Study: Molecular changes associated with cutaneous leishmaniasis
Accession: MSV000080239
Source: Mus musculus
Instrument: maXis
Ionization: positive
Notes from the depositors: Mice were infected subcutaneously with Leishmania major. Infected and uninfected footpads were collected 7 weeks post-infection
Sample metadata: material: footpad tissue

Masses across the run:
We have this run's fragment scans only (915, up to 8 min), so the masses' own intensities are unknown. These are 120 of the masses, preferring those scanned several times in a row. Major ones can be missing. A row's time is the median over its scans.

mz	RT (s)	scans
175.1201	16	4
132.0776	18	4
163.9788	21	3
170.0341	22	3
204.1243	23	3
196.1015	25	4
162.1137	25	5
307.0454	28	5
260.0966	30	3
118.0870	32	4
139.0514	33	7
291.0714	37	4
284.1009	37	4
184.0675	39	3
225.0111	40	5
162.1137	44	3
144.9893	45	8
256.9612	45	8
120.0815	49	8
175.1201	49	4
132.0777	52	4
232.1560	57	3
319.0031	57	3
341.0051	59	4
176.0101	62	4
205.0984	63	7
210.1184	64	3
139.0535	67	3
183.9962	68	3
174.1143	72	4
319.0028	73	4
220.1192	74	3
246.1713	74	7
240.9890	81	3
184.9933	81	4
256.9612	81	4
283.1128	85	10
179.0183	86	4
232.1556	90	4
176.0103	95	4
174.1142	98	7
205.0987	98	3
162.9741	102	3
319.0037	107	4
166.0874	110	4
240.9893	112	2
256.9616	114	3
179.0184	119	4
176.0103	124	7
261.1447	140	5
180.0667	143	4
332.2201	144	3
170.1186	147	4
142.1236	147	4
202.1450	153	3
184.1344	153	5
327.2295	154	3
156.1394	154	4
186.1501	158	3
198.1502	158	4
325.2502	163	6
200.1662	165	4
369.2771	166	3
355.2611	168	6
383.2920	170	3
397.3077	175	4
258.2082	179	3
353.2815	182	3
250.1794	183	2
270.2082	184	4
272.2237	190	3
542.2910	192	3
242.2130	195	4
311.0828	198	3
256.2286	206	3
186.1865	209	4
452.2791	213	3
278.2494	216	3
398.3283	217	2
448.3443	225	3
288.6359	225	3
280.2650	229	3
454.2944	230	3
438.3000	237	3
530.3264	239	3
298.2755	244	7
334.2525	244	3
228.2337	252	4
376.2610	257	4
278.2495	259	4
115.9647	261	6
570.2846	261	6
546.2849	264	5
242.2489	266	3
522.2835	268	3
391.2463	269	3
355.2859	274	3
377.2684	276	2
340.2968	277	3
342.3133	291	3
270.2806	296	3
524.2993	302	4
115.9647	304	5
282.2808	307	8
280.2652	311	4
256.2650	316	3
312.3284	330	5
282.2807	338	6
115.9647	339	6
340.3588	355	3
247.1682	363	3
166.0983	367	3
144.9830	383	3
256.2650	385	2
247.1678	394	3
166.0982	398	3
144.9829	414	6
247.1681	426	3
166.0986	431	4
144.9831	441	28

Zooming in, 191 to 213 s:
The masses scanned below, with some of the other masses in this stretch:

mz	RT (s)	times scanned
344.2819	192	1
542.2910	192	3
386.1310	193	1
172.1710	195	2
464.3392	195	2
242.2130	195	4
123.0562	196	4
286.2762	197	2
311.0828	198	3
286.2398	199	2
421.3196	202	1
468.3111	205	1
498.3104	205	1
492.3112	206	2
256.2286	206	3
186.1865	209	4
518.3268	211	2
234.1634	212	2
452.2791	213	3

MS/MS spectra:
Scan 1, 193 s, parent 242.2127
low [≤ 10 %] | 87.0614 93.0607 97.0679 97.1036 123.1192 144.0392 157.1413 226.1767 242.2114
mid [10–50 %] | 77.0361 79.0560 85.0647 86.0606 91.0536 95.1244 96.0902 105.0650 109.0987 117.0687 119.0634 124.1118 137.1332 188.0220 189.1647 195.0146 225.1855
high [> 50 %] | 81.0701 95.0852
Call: Composition C14H28NO2+; not identified further.
Peak formulas, by exact mass:
81.0701 = C6H9+
85.0647 = C5H9O+
86.0606 = C4H8NO+
91.0536 = C7H7+
95.0852 = C7H11+
124.1118 = C8H14N+
137.1332 = C10H17+
189.1647 = C14H21+ (2 H2O + NH3 lost)
225.1855 = C14H25O2+ (NH3 lost)
242.2114 = C14H28NO2+ precursor
Possible structures for C14H24O2 [M+NH4]+ (probability):
7% geranyl isobutyrate, CC(C)=CCCC(C)=CCOC(=O)C(C)C
4% Neryl butyrate, CCCC(=O)OCC=C(C)CCC=C(C)C
89% something else

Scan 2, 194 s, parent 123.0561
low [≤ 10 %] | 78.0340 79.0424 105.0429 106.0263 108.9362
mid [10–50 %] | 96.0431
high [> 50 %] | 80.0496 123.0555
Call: Composition C6H7N2O+; not identified further. Likely class: Pyridines and derivatives.
Peak formulas, by exact mass:
78.0340 = C5H4N+ (CH3NO lost)
80.0496 = C5H6N+ (HNCO lost)
123.0555 = C6H7N2O+ precursor

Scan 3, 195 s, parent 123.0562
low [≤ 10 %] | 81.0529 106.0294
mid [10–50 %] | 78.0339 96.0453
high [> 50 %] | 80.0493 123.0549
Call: Composition C6H7N2O+; not identified further. Likely class: Pyridines and derivatives.
Peak formulas, by exact mass:
78.0339 = C5H4N+ (CH3NO lost)
80.0493 = C5H6N+ (HNCO lost)
96.0453 = C5H6NO+ (HCN lost)
106.0294 = C6H4NO+ (NH3 lost)
123.0549 = C6H7N2O+ precursor

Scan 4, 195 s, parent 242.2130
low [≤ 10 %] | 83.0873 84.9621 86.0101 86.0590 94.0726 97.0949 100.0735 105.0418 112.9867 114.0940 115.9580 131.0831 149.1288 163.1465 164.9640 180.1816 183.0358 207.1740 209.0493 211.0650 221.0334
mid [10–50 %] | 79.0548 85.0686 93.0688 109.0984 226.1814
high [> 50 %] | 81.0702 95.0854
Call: Composition C14H28NO2+; not identified further.
Peak formulas, by exact mass:
79.0548 = C6H7+
81.0702 = C6H9+
86.0590 = C4H8NO+
93.0688 = C7H9+
95.0854 = C7H11+
207.1740 = C14H23O+ (H2O + NH3 lost)
226.1814 = C13H24NO2+ (CH4 lost)

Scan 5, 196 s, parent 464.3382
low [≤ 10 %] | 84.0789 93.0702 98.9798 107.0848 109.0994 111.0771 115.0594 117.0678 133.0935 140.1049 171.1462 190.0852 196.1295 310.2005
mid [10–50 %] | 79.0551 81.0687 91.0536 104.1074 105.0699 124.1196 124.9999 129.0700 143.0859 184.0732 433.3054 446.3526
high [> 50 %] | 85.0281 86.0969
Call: By mass alone: 143.0859 C11H11+, 129.0700 C10H9+, 105.0699 C8H9+, 104.1074 C5H14NO+, 93.0702 C7H9+, 86.0969 C5H12N+, 85.0281 C4H5O2+, 79.0551 C6H7+.

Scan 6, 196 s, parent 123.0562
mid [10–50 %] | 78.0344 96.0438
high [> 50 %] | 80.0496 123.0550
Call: [M+H]+ of C6H6N2O: Nicotinamide, NC(=O)c1cccnc1. Likely class: Pyridines and derivatives.
Peak formulas, by exact mass:
78.0344 = C5H4N+ (CH3NO lost)
80.0496 = C5H6N+ (HNCO lost)
96.0438 = C5H6NO+ (HCN lost)
123.0550 = C6H7N2O+ precursor
Possible structures for C6H6N2O [M+H]+ (probability):
90% Nicotinamide, NC(=O)c1cccnc1
10% something else

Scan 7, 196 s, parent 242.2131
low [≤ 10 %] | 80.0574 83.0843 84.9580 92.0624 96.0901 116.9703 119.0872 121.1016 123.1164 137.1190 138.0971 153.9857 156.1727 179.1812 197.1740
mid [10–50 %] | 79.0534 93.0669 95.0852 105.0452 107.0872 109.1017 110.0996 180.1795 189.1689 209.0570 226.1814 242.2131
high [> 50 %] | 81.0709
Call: Composition C14H28NO2+; not identified further.
Peak formulas, by exact mass:
79.0534 = C6H7+
81.0709 = C6H9+
95.0852 = C7H11+
109.1017 = C8H13+
121.1016 = C9H13+
123.1164 = C9H15+
226.1814 = C13H24NO2+ (CH4 lost)
242.2131 = C14H28NO2+ precursor

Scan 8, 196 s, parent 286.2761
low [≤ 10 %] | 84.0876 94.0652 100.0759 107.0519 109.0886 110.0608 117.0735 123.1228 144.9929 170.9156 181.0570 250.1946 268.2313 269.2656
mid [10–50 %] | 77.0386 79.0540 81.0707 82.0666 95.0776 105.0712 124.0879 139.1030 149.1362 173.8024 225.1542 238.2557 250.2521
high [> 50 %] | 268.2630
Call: Composition C17H36NO2+; not identified further.
Peak formulas, by exact mass:
77.0386 = C6H5+
79.0540 = C6H7+
81.0707 = C6H9+
94.0652 = C6H8N+
100.0759 = C5H10NO+
105.0712 = C8H9+
250.2521 = C17H32N+ (2 H2O lost)
268.2630 = C17H34NO+ (H2O lost)

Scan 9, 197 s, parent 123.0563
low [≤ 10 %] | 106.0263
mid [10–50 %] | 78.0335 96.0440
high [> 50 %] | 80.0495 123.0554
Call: [M+H]+ of C6H6N2O: Nicotinamide, NC(=O)c1cccnc1. Likely class: Pyridines and derivatives.
Peak formulas, by exact mass:
78.0335 = C5H4N+ (CH3NO lost)
80.0495 = C5H6N+ (HNCO lost)
96.0440 = C5H6NO+ (HCN lost)
123.0554 = C6H7N2O+ precursor
Possible structures for C6H6N2O [M+H]+ (probability):
90% Nicotinamide, NC(=O)c1cccnc1
10% something else

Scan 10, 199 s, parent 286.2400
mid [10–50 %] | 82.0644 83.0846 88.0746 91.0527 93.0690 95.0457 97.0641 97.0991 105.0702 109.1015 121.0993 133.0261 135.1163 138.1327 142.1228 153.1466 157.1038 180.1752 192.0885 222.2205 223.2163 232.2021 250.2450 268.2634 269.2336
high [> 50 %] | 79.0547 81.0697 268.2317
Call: C16H32NO3+; most likely C16H31NO3 as [M+H]+. No structure assigned.
Peak formulas, by exact mass:
79.0547 = C6H7+
81.0697 = C6H9+
82.0644 = C5H8N+
83.0846 = C6H11+
88.0746 = C4H10NO+
93.0690 = C7H9+
97.0641 = C6H9O+
105.0702 = C8H9+
109.1015 = C8H13+
135.1163 = C10H15+
142.1228 = C8H16NO+
180.1752 = C12H22N+
222.2205 = C15H28N+ (CH2O2 + H2O lost)
Possible structures for C16H31NO3 [M+H]+ (probability):
12% 16-amino-16-oxohexadecanoic acid, NC(=O)CCCCCCCCCCCCCCC(=O)O (in silico)
5% 14-(ethylamino)-14-oxotetradecanoic acid, CCNC(=O)CCCCCCCCCCCCC(=O)O
83% something else

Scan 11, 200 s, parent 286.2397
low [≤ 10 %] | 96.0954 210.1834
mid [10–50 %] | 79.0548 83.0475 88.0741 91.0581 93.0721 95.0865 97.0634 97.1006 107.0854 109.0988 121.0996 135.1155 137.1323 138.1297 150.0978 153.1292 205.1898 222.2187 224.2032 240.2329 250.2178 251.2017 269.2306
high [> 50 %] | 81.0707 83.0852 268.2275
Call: C16H32NO3+; most likely C16H31NO3 as [M+H]+. No structure assigned.
Peak formulas, by exact mass:
79.0548 = C6H7+
81.0707 = C6H9+
83.0852 = C6H11+
95.0865 = C7H11+
97.1006 = C7H13+
107.0854 = C8H11+
137.1323 = C10H17+
240.2329 = C15H30NO+ (CH2O2 lost)
250.2178 = C16H28NO+ (2 H2O lost)
251.2017 = C16H27O2+ (H2O + NH3 lost)
268.2275 = C16H30NO2+ (H2O lost)

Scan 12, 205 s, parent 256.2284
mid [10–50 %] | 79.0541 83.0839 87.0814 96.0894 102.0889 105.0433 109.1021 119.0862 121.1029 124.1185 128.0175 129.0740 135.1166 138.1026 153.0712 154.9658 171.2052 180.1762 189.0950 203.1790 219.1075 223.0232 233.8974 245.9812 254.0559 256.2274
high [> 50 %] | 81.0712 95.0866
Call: Composition C15H30NO2+; not identified further.
Peak formulas, by exact mass:
79.0541 = C6H7+
81.0712 = C6H9+
87.0814 = C5H11O+
95.0866 = C7H11+
109.1021 = C8H13+
119.0862 = C9H11+
135.1166 = C10H15+
180.1762 = C12H22N+ (C3H8O2 lost)
203.1790 = C15H23+ (2 H2O + NH3 lost)
256.2274 = C15H30NO2+ precursor

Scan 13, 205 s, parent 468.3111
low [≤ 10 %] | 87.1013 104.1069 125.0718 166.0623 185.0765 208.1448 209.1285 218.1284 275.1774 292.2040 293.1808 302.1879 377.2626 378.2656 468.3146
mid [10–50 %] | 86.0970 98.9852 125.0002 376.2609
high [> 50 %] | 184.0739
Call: [M+H]+ of LPC 14:0, C22H46NO7P (rule-based lipid annotation).
Peak formulas, by exact mass:
86.0970 = C5H12N+
98.9852 = H4O4P+
104.1069 = C5H14NO+
125.0002 = C2H6O4P+
184.0739 = C5H15NO4P+
292.2040 = C14H31NO3P+
376.2609 = C19H39NO4P+ (C3H8O3 lost)

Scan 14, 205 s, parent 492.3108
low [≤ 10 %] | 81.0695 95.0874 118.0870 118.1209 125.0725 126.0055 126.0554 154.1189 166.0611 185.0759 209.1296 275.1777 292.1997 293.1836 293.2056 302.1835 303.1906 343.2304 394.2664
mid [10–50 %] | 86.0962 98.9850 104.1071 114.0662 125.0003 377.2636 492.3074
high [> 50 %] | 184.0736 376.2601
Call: C24H47NO7P+; most likely C24H46NO7P as [M+H]+. No structure assigned. Likely class: Glycerophospholipids.
Peak formulas, by exact mass:
81.0695 = C6H9+
86.0962 = C5H12N+
98.9850 = H4O4P+
104.1071 = C5H14NO+
118.0870 = C5H12NO2+
125.0003 = C2H6O4P+
126.0554 = C6H8NO2+
184.0736 = C5H15NO4P+
209.1296 = C9H22O3P+
275.1777 = C14H28O3P+
376.2601 = C19H39NO4P+
492.3074 = C24H47NO7P+ precursor

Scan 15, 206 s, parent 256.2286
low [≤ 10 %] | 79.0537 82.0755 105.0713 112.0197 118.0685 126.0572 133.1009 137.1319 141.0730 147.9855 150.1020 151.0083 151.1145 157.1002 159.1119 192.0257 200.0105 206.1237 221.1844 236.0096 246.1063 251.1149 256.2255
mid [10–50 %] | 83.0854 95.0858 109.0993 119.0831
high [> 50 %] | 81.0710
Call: Composition C15H30NO2+; not identified further.
Peak formulas, by exact mass:
79.0537 = C6H7+
81.0710 = C6H9+
83.0854 = C6H11+
95.0858 = C7H11+
133.1009 = C10H13+
137.1319 = C10H17+
256.2255 = C15H30NO2+ precursor

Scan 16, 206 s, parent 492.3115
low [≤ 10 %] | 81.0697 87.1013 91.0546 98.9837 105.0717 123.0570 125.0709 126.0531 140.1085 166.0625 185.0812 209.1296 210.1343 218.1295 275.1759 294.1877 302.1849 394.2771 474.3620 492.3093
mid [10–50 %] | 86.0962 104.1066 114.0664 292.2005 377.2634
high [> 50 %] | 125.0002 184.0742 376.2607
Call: LPC 16:2, C24H46NO7P, [M+H]+; lysophosphatidylcholine by its class-specific fragments.
Peak formulas, by exact mass:
81.0697 = C6H9+
86.0962 = C5H12N+
91.0546 = C7H7+
98.9837 = H4O4P+
104.1066 = C5H14NO+
125.0002 = C2H6O4P+
184.0742 = C5H15NO4P+
185.0812 = C9H13O4+
209.1296 = C9H22O3P+
376.2607 = C19H39NO4P+
492.3093 = C24H47NO7P+ precursor

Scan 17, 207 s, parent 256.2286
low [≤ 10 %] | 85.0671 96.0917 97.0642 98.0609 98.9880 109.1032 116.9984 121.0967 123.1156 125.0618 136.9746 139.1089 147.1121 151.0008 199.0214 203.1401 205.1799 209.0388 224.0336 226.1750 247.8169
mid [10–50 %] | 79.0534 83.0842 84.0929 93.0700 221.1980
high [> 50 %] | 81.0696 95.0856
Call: Composition C15H30NO2+; not identified further.
Peak formulas, by exact mass:
79.0534 = C6H7+
81.0696 = C6H9+
93.0700 = C7H9+
95.0856 = C7H11+
97.0642 = C6H9O+
98.0609 = C5H8NO+

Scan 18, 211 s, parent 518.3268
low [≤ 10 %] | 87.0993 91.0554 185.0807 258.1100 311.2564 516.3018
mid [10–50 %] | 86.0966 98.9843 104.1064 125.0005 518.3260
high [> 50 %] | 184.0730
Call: Level 3: LPC 18:3 | C26H48NO7P | [M+H]+.
Peak formulas, by exact mass:
86.0966 = C5H12N+
98.9843 = H4O4P+
104.1064 = C5H14NO+
125.0005 = C2H6O4P+
184.0730 = C5H15NO4P+
185.0807 = C9H13O4+
518.3260 = C26H49NO7P+ precursor

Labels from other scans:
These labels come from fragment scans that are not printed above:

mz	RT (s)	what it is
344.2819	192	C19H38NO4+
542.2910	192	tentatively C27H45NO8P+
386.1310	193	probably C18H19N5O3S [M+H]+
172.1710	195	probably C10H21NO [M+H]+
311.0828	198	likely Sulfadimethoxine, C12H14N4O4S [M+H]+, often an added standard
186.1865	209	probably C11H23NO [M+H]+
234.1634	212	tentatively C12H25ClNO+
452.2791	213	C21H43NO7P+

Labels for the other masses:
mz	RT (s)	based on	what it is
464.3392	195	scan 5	no label
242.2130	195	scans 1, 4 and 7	C14H28NO2+
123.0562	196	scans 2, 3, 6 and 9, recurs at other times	Nicotinamide, C6H6N2O [M+H]+ (perhaps background, or a peak's tail)
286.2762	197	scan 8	C17H36NO2+
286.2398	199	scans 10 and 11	probably C16H31NO3 [M+H]+
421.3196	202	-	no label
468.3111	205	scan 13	LPC 14:0, C22H46NO7P [M+H]+
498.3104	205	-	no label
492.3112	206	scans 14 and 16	LPC 16:2, C24H46NO7P [M+H]+
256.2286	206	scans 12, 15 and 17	C15H30NO2+
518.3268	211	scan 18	LPC 18:3, C26H48NO7P [M+H]+